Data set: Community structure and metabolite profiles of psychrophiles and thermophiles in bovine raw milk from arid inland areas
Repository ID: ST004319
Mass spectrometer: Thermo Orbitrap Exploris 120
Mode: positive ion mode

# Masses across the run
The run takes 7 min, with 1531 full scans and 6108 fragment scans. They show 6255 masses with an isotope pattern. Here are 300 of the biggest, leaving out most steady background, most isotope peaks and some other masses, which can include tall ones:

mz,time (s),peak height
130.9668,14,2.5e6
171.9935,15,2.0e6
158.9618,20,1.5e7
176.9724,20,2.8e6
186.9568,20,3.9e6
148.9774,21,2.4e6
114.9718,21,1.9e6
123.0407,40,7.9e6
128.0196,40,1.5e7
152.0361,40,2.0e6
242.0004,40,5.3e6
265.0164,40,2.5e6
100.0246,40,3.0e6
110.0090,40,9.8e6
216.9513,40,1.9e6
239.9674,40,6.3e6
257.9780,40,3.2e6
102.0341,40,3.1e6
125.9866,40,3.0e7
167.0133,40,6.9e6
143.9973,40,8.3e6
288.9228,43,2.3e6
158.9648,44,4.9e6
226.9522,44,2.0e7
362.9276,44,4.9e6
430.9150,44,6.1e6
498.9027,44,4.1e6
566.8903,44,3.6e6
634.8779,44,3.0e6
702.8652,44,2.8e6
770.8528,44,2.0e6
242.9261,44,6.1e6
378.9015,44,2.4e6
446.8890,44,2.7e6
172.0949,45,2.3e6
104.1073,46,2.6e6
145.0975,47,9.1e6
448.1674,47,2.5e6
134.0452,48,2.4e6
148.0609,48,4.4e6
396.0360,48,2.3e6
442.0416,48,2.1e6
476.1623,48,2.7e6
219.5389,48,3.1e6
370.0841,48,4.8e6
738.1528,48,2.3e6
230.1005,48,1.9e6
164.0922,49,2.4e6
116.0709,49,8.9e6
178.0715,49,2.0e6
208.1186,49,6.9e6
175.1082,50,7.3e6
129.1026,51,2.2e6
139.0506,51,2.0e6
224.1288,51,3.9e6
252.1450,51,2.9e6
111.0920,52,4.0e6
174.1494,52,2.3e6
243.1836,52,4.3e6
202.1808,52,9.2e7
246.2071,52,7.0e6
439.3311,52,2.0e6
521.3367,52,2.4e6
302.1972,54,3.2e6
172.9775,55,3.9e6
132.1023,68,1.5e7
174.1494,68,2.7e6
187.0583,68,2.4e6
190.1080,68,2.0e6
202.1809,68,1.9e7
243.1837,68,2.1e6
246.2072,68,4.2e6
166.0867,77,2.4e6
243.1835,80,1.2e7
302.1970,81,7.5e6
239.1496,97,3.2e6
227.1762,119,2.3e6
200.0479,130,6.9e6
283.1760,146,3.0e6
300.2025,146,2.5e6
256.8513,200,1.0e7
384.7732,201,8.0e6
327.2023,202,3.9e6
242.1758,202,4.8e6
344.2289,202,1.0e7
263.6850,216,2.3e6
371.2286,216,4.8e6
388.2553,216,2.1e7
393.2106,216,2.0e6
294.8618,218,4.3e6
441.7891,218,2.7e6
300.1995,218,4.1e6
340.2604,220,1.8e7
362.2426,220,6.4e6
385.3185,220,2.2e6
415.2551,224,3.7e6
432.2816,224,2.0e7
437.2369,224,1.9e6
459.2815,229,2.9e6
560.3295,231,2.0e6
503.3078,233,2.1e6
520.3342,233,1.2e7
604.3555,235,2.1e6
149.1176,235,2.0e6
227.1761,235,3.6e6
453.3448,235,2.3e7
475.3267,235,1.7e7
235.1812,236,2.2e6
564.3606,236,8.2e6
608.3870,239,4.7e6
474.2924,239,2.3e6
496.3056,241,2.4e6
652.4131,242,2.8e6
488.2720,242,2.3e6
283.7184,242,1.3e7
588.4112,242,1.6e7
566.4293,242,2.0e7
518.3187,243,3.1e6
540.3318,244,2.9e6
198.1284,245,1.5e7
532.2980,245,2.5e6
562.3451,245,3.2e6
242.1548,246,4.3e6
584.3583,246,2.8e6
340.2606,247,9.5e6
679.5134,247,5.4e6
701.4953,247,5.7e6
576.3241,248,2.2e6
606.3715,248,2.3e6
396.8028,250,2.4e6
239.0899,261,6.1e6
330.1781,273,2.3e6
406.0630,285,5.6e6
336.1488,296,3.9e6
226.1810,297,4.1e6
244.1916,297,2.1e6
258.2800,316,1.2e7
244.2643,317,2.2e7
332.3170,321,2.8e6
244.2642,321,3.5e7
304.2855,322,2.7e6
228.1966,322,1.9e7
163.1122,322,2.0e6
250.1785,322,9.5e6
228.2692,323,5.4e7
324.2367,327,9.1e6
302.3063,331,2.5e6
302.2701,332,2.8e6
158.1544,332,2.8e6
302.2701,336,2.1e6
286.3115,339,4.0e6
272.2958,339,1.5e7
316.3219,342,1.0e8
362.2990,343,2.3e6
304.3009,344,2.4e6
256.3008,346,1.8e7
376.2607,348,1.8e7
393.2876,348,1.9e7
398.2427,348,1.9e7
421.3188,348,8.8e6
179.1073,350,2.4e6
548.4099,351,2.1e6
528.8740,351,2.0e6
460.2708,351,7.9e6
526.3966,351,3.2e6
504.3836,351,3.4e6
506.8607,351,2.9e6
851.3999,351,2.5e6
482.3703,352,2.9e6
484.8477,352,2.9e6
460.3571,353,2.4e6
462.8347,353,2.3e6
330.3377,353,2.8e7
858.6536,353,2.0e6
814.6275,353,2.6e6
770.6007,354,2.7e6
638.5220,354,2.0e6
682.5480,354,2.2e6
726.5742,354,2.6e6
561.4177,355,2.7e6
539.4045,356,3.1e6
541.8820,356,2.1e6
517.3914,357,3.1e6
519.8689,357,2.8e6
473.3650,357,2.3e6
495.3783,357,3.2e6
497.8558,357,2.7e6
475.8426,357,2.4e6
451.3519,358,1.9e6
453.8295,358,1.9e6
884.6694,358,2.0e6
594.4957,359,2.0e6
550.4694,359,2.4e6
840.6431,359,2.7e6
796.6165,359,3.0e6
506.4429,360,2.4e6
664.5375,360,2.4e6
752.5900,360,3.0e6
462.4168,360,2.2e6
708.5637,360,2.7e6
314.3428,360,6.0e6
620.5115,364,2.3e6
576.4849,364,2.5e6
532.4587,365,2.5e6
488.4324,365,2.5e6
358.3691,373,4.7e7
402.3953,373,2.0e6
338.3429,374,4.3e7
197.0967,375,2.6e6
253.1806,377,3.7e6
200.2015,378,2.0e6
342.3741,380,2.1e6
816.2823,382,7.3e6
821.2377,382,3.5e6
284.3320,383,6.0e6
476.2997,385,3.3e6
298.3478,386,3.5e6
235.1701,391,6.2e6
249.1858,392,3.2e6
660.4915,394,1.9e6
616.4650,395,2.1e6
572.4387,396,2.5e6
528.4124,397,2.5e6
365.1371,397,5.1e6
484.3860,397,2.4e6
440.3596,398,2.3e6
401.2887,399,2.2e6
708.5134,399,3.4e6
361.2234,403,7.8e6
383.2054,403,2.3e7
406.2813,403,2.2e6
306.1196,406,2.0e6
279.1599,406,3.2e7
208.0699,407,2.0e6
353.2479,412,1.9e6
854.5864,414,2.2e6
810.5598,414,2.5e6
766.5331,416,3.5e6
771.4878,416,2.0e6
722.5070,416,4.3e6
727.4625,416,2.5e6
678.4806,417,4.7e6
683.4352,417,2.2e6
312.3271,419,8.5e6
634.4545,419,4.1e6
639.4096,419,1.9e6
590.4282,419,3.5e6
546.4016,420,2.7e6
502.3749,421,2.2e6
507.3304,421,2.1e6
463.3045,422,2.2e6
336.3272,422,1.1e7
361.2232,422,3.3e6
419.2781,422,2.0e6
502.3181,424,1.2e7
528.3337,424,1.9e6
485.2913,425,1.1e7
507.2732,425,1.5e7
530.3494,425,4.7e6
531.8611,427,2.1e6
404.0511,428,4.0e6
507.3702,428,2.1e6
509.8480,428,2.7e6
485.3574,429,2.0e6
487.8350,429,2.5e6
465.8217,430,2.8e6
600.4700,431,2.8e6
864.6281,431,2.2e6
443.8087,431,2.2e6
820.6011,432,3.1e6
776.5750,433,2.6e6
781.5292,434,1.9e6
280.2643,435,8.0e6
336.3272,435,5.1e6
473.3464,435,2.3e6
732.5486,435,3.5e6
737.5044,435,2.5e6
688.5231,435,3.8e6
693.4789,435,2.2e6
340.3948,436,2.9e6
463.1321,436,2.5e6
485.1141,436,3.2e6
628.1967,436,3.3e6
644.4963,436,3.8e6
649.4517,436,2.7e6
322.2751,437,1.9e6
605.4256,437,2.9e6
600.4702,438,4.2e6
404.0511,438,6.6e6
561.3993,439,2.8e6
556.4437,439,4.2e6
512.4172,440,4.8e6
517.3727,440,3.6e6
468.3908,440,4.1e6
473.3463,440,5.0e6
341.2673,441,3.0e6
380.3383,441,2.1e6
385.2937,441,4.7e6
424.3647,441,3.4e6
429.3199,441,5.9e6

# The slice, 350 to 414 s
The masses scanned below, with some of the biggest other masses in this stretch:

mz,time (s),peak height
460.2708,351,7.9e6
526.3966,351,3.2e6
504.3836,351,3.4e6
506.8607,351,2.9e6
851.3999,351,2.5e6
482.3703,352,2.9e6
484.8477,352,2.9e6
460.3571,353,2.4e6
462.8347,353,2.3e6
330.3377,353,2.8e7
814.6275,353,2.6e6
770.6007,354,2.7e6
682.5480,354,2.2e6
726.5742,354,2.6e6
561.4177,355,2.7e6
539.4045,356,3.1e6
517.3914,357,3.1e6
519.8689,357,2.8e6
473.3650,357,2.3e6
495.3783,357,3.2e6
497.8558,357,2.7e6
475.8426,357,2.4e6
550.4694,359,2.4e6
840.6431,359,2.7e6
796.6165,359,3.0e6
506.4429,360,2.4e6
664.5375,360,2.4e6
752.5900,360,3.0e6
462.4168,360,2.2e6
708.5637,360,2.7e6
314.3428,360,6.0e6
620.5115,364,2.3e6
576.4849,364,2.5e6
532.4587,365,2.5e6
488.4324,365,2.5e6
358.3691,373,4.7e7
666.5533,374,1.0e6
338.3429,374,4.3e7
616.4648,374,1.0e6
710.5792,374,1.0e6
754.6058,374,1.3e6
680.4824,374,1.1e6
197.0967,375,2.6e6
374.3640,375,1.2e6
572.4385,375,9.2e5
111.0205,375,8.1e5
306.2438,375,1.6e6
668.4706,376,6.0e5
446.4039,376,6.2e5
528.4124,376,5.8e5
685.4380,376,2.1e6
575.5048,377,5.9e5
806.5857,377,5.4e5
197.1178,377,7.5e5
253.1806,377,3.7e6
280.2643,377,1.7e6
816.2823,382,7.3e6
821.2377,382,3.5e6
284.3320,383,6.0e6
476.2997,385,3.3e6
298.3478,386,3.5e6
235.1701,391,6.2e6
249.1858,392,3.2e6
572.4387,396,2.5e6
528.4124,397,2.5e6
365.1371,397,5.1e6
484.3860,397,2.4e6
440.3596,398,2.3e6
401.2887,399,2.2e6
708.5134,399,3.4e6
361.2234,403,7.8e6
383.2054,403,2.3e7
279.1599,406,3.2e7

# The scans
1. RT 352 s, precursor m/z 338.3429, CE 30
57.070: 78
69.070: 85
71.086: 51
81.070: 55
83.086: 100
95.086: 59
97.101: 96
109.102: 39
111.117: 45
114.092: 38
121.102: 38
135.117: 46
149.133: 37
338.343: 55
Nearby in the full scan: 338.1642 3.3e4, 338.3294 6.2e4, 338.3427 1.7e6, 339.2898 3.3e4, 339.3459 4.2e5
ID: Likely formula C22H43NO ([M+H]+, ion C22H44NO+).
Annotated peaks:
  m/z 57.070 C4H9+
  m/z 69.070 C5H9+
  m/z 71.086 C5H11+
  m/z 81.070 C6H9+
  m/z 83.086 C6H11+
  m/z 95.086 C7H11+
  m/z 97.101 C7H13+
  m/z 109.102 C8H13+
  m/z 111.117 C8H15+
  m/z 114.092 C6H12NO+
  m/z 121.102 C9H13+
  m/z 135.117 C10H15+
  m/z 149.133 C11H17+
  m/z 338.343 precursor

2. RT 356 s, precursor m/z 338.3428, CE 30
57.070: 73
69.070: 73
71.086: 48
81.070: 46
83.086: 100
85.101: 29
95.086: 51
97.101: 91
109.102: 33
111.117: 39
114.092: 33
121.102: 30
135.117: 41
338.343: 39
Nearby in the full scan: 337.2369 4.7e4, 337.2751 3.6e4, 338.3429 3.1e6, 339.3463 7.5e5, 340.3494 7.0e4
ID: Composition C22H44NO+; not identified further. Likely class: Fatty Acyls.
Annotated peaks:
  m/z 57.070 C4H9+
  m/z 69.070 C5H9+
  m/z 71.086 C5H11+
  m/z 81.070 C6H9+
  m/z 83.086 C6H11+
  m/z 85.101 C6H13+
  m/z 95.086 C7H11+
  m/z 97.101 C7H13+
  m/z 109.102 C8H13+
  m/z 111.117 C8H15+
  m/z 114.092 C6H12NO+
  m/z 121.102 C9H13+
  m/z 135.117 C10H15+
  m/z 338.343 precursor

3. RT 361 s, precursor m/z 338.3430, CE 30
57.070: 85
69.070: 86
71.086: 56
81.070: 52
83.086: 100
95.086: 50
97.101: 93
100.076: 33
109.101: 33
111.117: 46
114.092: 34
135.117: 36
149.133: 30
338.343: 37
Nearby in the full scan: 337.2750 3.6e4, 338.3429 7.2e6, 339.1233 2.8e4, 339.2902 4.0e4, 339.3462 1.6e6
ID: Composition C22H44NO+; not identified further.
Annotated peaks:
  m/z 57.070 C4H9+
  m/z 69.070 C5H9+
  m/z 71.086 C5H11+
  m/z 81.070 C6H9+
  m/z 83.086 C6H11+
  m/z 95.086 C7H11+
  m/z 97.101 C7H13+
  m/z 100.076 C5H10NO+
  m/z 109.101 C8H13+
  m/z 111.117 C8H15+
  m/z 114.092 C6H12NO+
  m/z 135.117 C10H15+
  m/z 149.133 C11H17+
  m/z 338.343 precursor

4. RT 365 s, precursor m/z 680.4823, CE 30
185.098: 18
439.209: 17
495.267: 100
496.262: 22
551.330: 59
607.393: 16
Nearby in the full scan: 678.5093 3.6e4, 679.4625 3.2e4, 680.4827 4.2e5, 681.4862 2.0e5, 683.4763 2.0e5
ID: Tentative composition C42H67NO4P+.
Annotated peaks:
  m/z 185.098 C13H13O+
  m/z 495.267 C30H40O4P+
  m/z 496.262 C29H39NO4P+
  m/z 551.330 C34H48O4P+
  m/z 607.393 C38H56O4P+ loss of C4H11N

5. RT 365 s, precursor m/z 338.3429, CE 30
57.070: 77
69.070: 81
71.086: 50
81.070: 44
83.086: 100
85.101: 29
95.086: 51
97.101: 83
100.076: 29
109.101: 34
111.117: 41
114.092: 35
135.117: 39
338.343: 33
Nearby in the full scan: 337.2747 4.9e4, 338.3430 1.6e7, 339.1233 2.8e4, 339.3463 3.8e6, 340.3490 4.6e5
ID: FA 22:1 amide, C22H43NO, [M+H]+ (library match).
Annotated peaks:
  m/z 57.070 C4H9+
  m/z 69.070 C5H9+
  m/z 71.086 C5H11+
  m/z 81.070 C6H9+
  m/z 83.086 C6H11+
  m/z 85.101 C6H13+
  m/z 95.086 C7H11+
  m/z 97.101 C7H13+
  m/z 100.076 C5H10NO+
  m/z 109.101 C8H13+
  m/z 111.117 C8H15+
  m/z 114.092 C6H12NO+
  m/z 135.117 C10H15+
  m/z 338.343 precursor

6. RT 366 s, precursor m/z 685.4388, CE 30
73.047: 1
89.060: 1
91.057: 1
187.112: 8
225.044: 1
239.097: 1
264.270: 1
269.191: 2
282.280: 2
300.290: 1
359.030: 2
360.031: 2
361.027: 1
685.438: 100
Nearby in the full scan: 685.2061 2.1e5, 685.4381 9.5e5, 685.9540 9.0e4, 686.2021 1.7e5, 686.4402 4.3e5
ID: Reads as siloxane background ion.

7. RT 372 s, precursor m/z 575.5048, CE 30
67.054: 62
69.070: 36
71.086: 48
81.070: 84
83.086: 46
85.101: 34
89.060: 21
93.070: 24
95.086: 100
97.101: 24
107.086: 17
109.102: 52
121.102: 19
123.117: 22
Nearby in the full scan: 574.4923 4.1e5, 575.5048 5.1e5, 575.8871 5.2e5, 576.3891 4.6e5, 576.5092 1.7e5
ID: Likely formula C37H68O5 ([M+H-H2O]+, ion C37H67O4+).
Annotated peaks:
  m/z 67.054 C5H7+
  m/z 69.070 C5H9+
  m/z 71.086 C5H11+
  m/z 81.070 C6H9+
  m/z 83.086 C6H11+
  m/z 85.101 C6H13+
  m/z 93.070 C7H9+
  m/z 95.086 C7H11+
  m/z 97.101 C7H13+
  m/z 107.086 C8H11+
  m/z 109.102 C8H13+
  m/z 121.102 C9H13+
  m/z 123.117 C9H15+

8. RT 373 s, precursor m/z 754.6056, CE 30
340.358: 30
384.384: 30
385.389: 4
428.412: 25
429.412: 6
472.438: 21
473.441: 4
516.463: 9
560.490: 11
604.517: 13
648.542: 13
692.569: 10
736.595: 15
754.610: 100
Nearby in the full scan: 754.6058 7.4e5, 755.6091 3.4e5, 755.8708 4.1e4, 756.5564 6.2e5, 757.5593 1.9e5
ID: Precursor loses H2O to 736.595.

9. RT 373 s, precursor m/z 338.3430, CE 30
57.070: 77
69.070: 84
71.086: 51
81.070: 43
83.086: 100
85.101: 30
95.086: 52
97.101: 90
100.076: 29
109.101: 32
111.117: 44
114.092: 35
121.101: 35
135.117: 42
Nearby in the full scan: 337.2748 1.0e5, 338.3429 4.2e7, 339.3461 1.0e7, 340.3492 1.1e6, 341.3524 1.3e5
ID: [M+H]+ of FA 22:1 amide, C22H43NO; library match, given at the level the spectrum supports.
Annotated peaks:
  m/z 57.070 C4H9+
  m/z 69.070 C5H9+
  m/z 71.086 C5H11+
  m/z 81.070 C6H9+
  m/z 83.086 C6H11+
  m/z 85.101 C6H13+
  m/z 95.086 C7H11+
  m/z 97.101 C7H13+
  m/z 100.076 C5H10NO+
  m/z 109.101 C8H13+
  m/z 111.117 C8H15+
  m/z 114.092 C6H12NO+
  m/z 121.101 C9H13+
  m/z 135.117 C10H15+

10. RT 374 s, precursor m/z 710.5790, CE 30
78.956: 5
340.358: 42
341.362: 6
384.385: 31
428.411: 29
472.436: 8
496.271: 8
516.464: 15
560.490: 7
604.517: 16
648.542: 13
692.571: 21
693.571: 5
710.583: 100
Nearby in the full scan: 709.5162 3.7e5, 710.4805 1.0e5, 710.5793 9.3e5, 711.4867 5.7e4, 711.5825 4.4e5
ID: Tentative formulas, best first: C38H80NO10+ 0.85. Top candidate: [M+H]+ of C38H79NO10. Assuming C38H80NO10+: peaks explained: 692.571 C38H78NO9+, 648.542 C36H74NO8+, 604.517 C34H70NO7+, 560.490 C32H66NO6+, 516.464 C30H62NO5+, 472.436 C28H58NO4+, 428.411 C26H54NO3+, 384.385 C24H50NO2+, 340.358 C22H46NO+.

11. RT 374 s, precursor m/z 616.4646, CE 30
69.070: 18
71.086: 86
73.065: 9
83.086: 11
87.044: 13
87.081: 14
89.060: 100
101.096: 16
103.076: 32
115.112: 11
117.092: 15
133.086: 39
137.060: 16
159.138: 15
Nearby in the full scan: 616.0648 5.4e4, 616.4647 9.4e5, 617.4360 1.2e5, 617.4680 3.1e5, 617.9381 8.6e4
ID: [M+NH4]+ of C30H62O11; a weak lead is CCCCCCCCCCOCCOCCOCCOCCOCCOCCOCCOCCOCCOCCO or something close to it.
Chance of each structure for C30H62O11 [M+NH4]+:
  0.35 CCCCCCCCCCOCCOCCOCCOCCOCCOCCOCCOCCOCCOCCO
  0.65 other
Annotated peaks:
  m/z 69.070 C5H9+
  m/z 71.086 C5H11+
  m/z 73.065 C4H9O+
  m/z 83.086 C6H11+
  m/z 87.044 C4H7O2+
  m/z 87.081 C5H11O+
  m/z 89.060 C4H9O2+
  m/z 101.096 C6H13O+
  m/z 103.076 C5H11O2+
  m/z 115.112 C7H15O+
  m/z 117.092 C6H13O2+
  m/z 133.086 C6H13O3+
  m/z 137.060 C8H9O2+
  m/z 159.138 C9H19O2+

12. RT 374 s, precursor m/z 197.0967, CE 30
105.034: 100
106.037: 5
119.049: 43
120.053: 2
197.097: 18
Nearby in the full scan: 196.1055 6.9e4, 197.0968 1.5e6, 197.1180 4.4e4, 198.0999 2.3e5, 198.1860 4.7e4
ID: Composition C14H13O+; not identified further.
Annotated peaks:
  m/z 105.034 C7H5O+ loss of C7H8
  m/z 119.049 C8H7O+ loss of C6H6
  m/z 197.097 precursor

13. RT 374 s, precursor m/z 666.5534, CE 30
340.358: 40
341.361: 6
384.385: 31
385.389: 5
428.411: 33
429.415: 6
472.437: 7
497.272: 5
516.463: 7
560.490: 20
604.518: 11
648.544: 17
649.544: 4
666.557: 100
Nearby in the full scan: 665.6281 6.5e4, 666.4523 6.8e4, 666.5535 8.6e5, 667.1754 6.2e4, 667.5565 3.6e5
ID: Ion C36H76NO9+; neutral C36H75NO9, RDBE 0; structure open.
Annotated peaks:
  m/z 340.358 C22H46NO+
  m/z 384.385 C24H50NO2+
  m/z 428.411 C26H54NO3+
  m/z 472.437 C28H58NO4+
  m/z 516.463 C30H62NO5+
  m/z 560.490 C32H66NO6+
  m/z 604.518 C34H70NO7+ loss of C2H6O2
  m/z 648.544 C36H74NO8+ loss of H2O
  m/z 666.557 precursor

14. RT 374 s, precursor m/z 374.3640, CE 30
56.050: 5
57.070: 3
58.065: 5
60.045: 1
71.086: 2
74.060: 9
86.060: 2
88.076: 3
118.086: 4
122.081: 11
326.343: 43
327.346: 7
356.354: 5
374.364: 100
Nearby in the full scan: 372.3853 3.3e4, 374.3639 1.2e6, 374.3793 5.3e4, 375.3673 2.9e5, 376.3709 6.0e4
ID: Composition C22H48NO3+; not identified further.
Annotated peaks:
  m/z 56.050 C3H6N+
  m/z 57.070 C4H9+
  m/z 58.065 C3H8N+
  m/z 71.086 C5H11+
  m/z 74.060 C3H8NO+
  m/z 88.076 C4H10NO+
  m/z 118.086 C5H12NO2+
  m/z 122.081 C4H12NO3+
  m/z 326.343 C21H44NO+ loss of CH4O2
  m/z 356.354 C22H46NO2+ loss of H2O
  m/z 374.364 precursor

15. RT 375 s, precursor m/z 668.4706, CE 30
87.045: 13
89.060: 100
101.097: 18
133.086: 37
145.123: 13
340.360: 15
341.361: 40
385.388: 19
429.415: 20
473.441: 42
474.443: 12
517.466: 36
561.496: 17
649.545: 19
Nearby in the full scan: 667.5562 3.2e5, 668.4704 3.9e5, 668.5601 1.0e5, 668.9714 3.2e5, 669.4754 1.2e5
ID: Small ions: 145.123 C8H17O2+, 133.086 C6H13O3+, 101.097 C6H13O+, 89.060 C4H9O2+, 87.045 C4H7O2+. The spectrum may be mixed.

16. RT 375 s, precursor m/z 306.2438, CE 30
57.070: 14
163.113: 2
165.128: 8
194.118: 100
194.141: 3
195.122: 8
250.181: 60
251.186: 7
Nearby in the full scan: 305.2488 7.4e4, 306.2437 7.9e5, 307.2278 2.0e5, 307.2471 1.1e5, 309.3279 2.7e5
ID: Composition C19H32NO2+; not identified further.
Annotated peaks:
  m/z 57.070 C4H9+
  m/z 165.128 C11H17O+
  m/z 194.118 C11H16NO2+
  m/z 250.181 C15H24NO2+ loss of C4H8

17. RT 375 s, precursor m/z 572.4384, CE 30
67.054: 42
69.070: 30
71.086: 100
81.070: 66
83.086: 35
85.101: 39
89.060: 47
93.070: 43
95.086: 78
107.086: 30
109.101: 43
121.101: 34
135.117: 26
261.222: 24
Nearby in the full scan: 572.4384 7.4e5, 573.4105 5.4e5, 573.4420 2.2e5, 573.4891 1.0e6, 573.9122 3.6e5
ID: Tentative composition C28H62NO10+. This spectrum alone may not be enough to confirm it.
Chance of each structure for C28H58O10 [M+NH4]+:
  0.10 CCCCCCCCOCC(C)OCC(C)OCCOCCOCCOCCOCCOCCOCCO (in silico)
  0.90 other
Annotated peaks:
  m/z 67.054 C5H7+
  m/z 69.070 C5H9+
  m/z 71.086 C5H11+
  m/z 81.070 C6H9+
  m/z 83.086 C6H11+
  m/z 85.101 C6H13+
  m/z 89.060 C4H9O2+
  m/z 93.070 C7H9+
  m/z 95.086 C7H11+
  m/z 107.086 C8H11+
  m/z 109.101 C8H13+
  m/z 121.101 C9H13+
  m/z 135.117 C10H15+
  m/z 261.222 C18H29O+

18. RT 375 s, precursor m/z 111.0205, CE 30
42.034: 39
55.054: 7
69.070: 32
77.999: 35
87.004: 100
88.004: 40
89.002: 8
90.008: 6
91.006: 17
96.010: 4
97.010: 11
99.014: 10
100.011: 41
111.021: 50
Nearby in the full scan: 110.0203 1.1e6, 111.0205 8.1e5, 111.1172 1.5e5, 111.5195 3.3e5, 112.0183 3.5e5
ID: Unknown.

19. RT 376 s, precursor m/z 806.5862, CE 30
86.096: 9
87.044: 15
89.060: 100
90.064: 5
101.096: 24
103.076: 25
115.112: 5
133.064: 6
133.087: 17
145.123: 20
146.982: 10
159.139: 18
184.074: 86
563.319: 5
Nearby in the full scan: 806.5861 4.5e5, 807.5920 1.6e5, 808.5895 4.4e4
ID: Small ions: 145.123 C8H17O2+, 133.087 C6H13O3+, 115.112 C7H15O+, 103.076 C5H11O2+, 101.096 C6H13O+, 89.060 C4H9O2+, 87.044 C4H7O2+, 86.096 C5H12N+.

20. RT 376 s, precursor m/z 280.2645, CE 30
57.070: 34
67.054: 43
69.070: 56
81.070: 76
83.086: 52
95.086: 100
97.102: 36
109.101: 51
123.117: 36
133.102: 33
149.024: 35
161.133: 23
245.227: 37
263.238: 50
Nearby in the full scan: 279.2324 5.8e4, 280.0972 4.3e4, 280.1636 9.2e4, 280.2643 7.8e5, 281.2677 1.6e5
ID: Tentatively the lipid FA 18:2 amide (C18H33NO, [M+H]+).
Annotated peaks:
  m/z 57.070 C4H9+
  m/z 67.054 C5H7+
  m/z 69.070 C5H9+
  m/z 81.070 C6H9+
  m/z 83.086 C6H11+
  m/z 95.086 C7H11+
  m/z 97.102 C7H13+
  m/z 109.101 C8H13+
  m/z 123.117 C9H15+
  m/z 133.102 C10H13+
  m/z 245.227 C18H29+ loss of H2O + NH3
  m/z 263.238 C18H31O+ loss of NH3

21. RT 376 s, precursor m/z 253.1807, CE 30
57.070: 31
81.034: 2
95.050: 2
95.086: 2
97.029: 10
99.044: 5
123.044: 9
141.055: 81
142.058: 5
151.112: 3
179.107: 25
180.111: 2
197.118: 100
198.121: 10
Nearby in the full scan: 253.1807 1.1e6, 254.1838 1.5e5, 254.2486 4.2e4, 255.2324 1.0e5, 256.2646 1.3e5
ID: Likely formula C15H24O3 ([M+H]+, ion C15H25O3+).
Chance of each structure for C15H24O3 [M+H]+:
  0.09 5,7-ditert-butyl-8-oxabicyclo[3.2.1]octane-3,6-dione, CC(C)(C)C1C(=O)C2(C(C)(C)C)CC(=O)CC1O2
  0.04 CC(C)(C)CC(=O)C=CC=CC(=O)OC(C)(C)C (in silico)
  0.87 other
Annotated peaks:
  m/z 57.070 C4H9+
  m/z 97.029 C5H5O2+
  m/z 99.044 C5H7O2+
  m/z 123.044 C7H7O2+
  m/z 141.055 C7H9O3+
  m/z 179.107 C11H15O2+ loss of C4H10O
  m/z 197.118 C11H17O3+ loss of C4H8

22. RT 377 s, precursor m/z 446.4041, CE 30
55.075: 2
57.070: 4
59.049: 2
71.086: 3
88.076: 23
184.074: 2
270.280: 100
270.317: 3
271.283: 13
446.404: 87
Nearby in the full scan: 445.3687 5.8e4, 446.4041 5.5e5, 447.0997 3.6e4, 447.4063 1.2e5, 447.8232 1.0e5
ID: Small ions: 88.076 C4H10NO+. Tentative formulas, best first: C26H56NO2S+ 0.20.

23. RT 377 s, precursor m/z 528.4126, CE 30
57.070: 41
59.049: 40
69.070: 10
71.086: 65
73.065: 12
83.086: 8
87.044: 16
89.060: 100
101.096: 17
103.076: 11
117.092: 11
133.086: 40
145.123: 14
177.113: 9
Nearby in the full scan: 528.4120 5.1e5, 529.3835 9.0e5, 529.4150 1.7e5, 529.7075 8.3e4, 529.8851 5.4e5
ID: Likely formula C26H54O9 ([M+NH4]+, ion C26H58NO9+).
Chance of each structure for C26H54O9 [M+NH4]+:
  0.11 CCCCCCCCOCC(C)OCC(C)OCCOCCOCCOCCOCCOCCO (in silico)
  0.03 CCCCCCCCCCOCCOCCOCCOCCOCCOCCOCCOCCO
  0.03 CCCCC(CC)COCC(C)OCC(C)OCCOCCOCCOCCOCCOCCO (in silico)
  0.83 other
Annotated peaks:
  m/z 57.070 C4H9+
  m/z 59.049 C3H7O+
  m/z 69.070 C5H9+
  m/z 71.086 C5H11+
  m/z 73.065 C4H9O+
  m/z 83.086 C6H11+
  m/z 87.044 C4H7O2+
  m/z 89.060 C4H9O2+
  m/z 101.096 C6H13O+
  m/z 103.076 C5H11O2+
  m/z 117.092 C6H13O2+
  m/z 133.086 C6H13O3+
  m/z 145.123 C8H17O2+
  m/z 177.113 C8H17O4+

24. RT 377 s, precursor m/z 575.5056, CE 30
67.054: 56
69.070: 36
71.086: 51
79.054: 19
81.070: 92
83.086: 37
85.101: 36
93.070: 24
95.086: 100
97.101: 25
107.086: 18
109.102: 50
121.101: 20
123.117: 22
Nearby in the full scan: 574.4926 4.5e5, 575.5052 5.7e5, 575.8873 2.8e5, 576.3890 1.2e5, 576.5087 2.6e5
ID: Composition C37H67O4+; not identified further.
Annotated peaks:
  m/z 67.054 C5H7+
  m/z 69.070 C5H9+
  m/z 71.086 C5H11+
  m/z 79.054 C6H7+
  m/z 81.070 C6H9+
  m/z 83.086 C6H11+
  m/z 85.101 C6H13+
  m/z 93.070 C7H9+
  m/z 95.086 C7H11+
  m/z 97.101 C7H13+
  m/z 107.086 C8H11+
  m/z 109.102 C8H13+
  m/z 121.101 C9H13+
  m/z 123.117 C9H15+

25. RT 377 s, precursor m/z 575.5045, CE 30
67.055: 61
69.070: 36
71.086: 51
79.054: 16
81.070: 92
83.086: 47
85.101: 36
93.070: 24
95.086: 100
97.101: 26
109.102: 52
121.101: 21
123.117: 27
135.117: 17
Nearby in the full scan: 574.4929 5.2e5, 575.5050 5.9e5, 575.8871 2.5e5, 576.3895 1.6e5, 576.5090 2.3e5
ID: Composition C37H67O4+; not identified further. Likely class: Glycerolipids.
Annotated peaks:
  m/z 67.055 C5H7+
  m/z 69.070 C5H9+
  m/z 71.086 C5H11+
  m/z 79.054 C6H7+
  m/z 81.070 C6H9+
  m/z 83.086 C6H11+
  m/z 85.101 C6H13+
  m/z 93.070 C7H9+
  m/z 95.086 C7H11+
  m/z 97.101 C7H13+
  m/z 109.102 C8H13+
  m/z 121.101 C9H13+
  m/z 123.117 C9H15+
  m/z 135.117 C10H15+

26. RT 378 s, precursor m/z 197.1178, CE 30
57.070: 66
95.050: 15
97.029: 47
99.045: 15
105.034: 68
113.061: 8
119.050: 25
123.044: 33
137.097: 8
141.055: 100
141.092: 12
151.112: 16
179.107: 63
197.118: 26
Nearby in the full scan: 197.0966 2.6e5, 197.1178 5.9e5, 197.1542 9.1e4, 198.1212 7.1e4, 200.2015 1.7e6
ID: Appears at about the same time as scan 21, which has this ion among its fragments, so it may be a piece formed before the scan. Without that clue: Composition C11H17O3+; not identified further.
Annotated peaks:
  m/z 57.070 C4H9+
  m/z 95.050 C6H7O+
  m/z 97.029 C5H5O2+
  m/z 99.045 C5H7O2+ loss of C6H10O
  m/z 105.034 C7H5O+
  m/z 113.061 C6H9O2+ loss of C5H8O
  m/z 119.050 C8H7O+
  m/z 123.044 C7H7O2+ loss of C4H10O
  m/z 137.097 C9H13O+ loss of C2H4O2
  m/z 141.055 C7H9O3+ loss of C4H8
  m/z 141.092 C8H13O2+ loss of C3H4O
  m/z 151.112 C10H15O+ loss of CH2O2
  m/z 179.107 C11H15O2+ loss of H2O
  m/z 197.118 precursor

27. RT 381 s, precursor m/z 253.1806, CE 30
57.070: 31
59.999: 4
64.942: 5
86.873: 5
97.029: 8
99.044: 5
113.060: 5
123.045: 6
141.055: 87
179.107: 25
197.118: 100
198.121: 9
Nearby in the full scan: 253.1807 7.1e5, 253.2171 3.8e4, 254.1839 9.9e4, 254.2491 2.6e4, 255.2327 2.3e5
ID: Composition C15H25O3+; not identified further.
Annotated peaks:
  m/z 57.070 C4H9+
  m/z 97.029 C5H5O2+
  m/z 99.044 C5H7O2+
  m/z 113.060 C6H9O2+
  m/z 141.055 C7H9O3+
  m/z 179.107 C11H15O2+ loss of C4H10O
  m/z 197.118 C11H17O3+ loss of C4H8

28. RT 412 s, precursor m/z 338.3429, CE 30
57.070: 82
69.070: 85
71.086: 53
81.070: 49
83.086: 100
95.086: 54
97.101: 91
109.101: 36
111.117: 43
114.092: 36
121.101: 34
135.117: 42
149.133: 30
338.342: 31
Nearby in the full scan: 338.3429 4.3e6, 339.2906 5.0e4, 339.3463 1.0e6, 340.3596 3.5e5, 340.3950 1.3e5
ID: Likely formula C22H43NO ([M+H]+, ion C22H44NO+). Likely class: Fatty Acyls.
Annotated peaks:
  m/z 57.070 C4H9+
  m/z 69.070 C5H9+
  m/z 71.086 C5H11+
  m/z 81.070 C6H9+
  m/z 83.086 C6H11+
  m/z 95.086 C7H11+
  m/z 97.101 C7H13+
  m/z 109.101 C8H13+
  m/z 111.117 C8H15+
  m/z 114.092 C6H12NO+
  m/z 121.101 C9H13+
  m/z 135.117 C10H15+
  m/z 149.133 C11H17+
  m/z 338.342 precursor

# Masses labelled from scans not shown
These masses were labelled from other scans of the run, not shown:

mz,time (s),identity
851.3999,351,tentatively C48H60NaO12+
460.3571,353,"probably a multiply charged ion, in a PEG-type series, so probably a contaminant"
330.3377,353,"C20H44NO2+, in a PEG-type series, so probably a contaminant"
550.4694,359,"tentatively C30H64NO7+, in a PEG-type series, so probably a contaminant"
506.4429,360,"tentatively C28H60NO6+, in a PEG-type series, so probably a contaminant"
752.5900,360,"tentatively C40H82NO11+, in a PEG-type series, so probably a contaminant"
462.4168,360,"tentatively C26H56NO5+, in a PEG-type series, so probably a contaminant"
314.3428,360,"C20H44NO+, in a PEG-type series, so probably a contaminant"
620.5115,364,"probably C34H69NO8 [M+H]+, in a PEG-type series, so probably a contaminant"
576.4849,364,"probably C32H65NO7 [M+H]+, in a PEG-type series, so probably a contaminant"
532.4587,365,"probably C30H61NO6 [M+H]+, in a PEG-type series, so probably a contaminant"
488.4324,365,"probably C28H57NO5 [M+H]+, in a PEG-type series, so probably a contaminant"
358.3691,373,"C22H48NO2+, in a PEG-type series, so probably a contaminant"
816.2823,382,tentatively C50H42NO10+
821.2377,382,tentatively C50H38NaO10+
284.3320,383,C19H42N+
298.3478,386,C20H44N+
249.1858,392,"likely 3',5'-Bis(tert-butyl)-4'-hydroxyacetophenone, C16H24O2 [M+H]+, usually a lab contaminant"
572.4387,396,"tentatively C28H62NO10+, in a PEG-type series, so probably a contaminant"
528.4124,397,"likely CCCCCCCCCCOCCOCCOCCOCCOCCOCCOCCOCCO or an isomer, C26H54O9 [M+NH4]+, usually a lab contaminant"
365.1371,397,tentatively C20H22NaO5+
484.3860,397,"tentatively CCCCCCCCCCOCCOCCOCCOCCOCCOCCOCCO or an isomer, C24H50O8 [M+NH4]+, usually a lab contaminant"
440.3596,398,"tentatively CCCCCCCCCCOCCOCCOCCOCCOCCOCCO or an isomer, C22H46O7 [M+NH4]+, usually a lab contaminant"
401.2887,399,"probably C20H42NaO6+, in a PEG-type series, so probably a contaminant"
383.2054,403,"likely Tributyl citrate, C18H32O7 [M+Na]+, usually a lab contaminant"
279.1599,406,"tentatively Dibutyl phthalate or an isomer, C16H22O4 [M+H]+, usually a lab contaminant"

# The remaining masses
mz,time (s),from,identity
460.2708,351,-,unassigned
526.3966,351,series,"probably an ethoxylated polymer, one of a series 44.026 Da apart in neutral mass"
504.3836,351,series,"probably an ethoxylated polymer, one of a series 44.026 Da apart in neutral mass"
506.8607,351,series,"probably an ethoxylated polymer, one of a series 44.026 Da apart in neutral mass"
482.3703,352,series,"probably an ethoxylated polymer, one of a series 44.026 Da apart in neutral mass"
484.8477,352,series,"probably an ethoxylated polymer, one of a series 44.026 Da apart in neutral mass"
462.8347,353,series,"probably an ethoxylated polymer, one of a series 44.026 Da apart in neutral mass"
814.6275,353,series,"probably an ethoxylated polymer, one of a series 44.026 Da apart in neutral mass"
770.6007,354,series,"probably an ethoxylated polymer, one of a series 44.026 Da apart in neutral mass"
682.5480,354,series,"probably an ethoxylated polymer, one of a series 44.026 Da apart in neutral mass"
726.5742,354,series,"probably an ethoxylated polymer, one of a series 44.026 Da apart in neutral mass"
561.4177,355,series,"probably an ethoxylated polymer, one of a series 44.026 Da apart in neutral mass"
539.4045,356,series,"probably an ethoxylated polymer, one of a series 44.026 Da apart in neutral mass"
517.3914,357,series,"probably an ethoxylated polymer, one of a series 44.026 Da apart in neutral mass"
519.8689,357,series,"probably an ethoxylated polymer, one of a series 44.026 Da apart in neutral mass"
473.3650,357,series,"probably an ethoxylated polymer, one of a series 44.026 Da apart in neutral mass"
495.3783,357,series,"probably an ethoxylated polymer, one of a series 44.026 Da apart in neutral mass"
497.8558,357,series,"probably an ethoxylated polymer, one of a series 44.026 Da apart in neutral mass"
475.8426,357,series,"probably an ethoxylated polymer, one of a series 44.026 Da apart in neutral mass"
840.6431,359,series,"probably an ethoxylated polymer, one of a series 44.026 Da apart in neutral mass"
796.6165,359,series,"probably an ethoxylated polymer, one of a series 44.026 Da apart in neutral mass"
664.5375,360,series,"probably an ethoxylated polymer, one of a series 44.026 Da apart in neutral mass"
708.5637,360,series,"probably an ethoxylated polymer, one of a series 44.026 Da apart in neutral mass"
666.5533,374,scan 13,"C36H76NO9+, in a PEG-type series, so probably a contaminant"
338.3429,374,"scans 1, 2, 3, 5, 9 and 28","putatively FA 22:1 amide, C22H43NO [M+H]+, usually a lab contaminant"
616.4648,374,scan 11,"tentatively CCCCCCCCCCOCCOCCOCCOCCOCCOCCOCCOCCOCCOCCO or an isomer, C30H62O11 [M+NH4]+, usually a lab contaminant"
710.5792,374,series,"probably an ethoxylated polymer, one of a series 44.026 Da apart in neutral mass"
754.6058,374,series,"probably an ethoxylated polymer, one of a series 44.026 Da apart in neutral mass"
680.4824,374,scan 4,tentatively C42H67NO4P+
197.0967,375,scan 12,C14H13O+
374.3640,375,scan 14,C22H48NO3+
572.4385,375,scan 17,"tentatively C28H62NO10+, in a PEG-type series, so probably a contaminant"
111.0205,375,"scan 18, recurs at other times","unassigned (perhaps background, or a peak's tail)"
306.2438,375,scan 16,C19H32NO2+
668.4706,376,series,"probably an ethoxylated polymer, one of a series 44.026 Da apart in neutral mass"
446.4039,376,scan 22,unassigned
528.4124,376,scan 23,"probably C26H54O9 [M+NH4]+, in a PEG-type series, so probably a contaminant"
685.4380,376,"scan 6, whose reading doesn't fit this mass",unassigned
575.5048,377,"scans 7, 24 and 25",probably C37H68O5 [M+H-H2O]+
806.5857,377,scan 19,unassigned
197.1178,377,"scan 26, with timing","C11H17O3+, probably an in-source fragment of the molecule that gives 253.1806 (C15H24O3)"
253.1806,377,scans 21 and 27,probably C15H24O3 [M+H]+
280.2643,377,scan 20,"tentatively FA 18:2 amide, C18H33NO [M+H]+"
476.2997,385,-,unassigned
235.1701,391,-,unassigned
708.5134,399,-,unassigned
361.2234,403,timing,"probably [M+H]+ of the molecule that gives 383.2054 (likely Tributyl citrate), usually a lab contaminant"

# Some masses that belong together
- At 377 s, 2 masses probably come from one molecule, C15H24O3: 253.1806 [M+H]+ and 197.1178 fragment.
- At 403 s, 2 masses probably come from one molecule, likely Tributyl citrate (C18H32O7), usually a lab contaminant: 383.2054 [M+Na]+ and 361.2234 [M+H]+.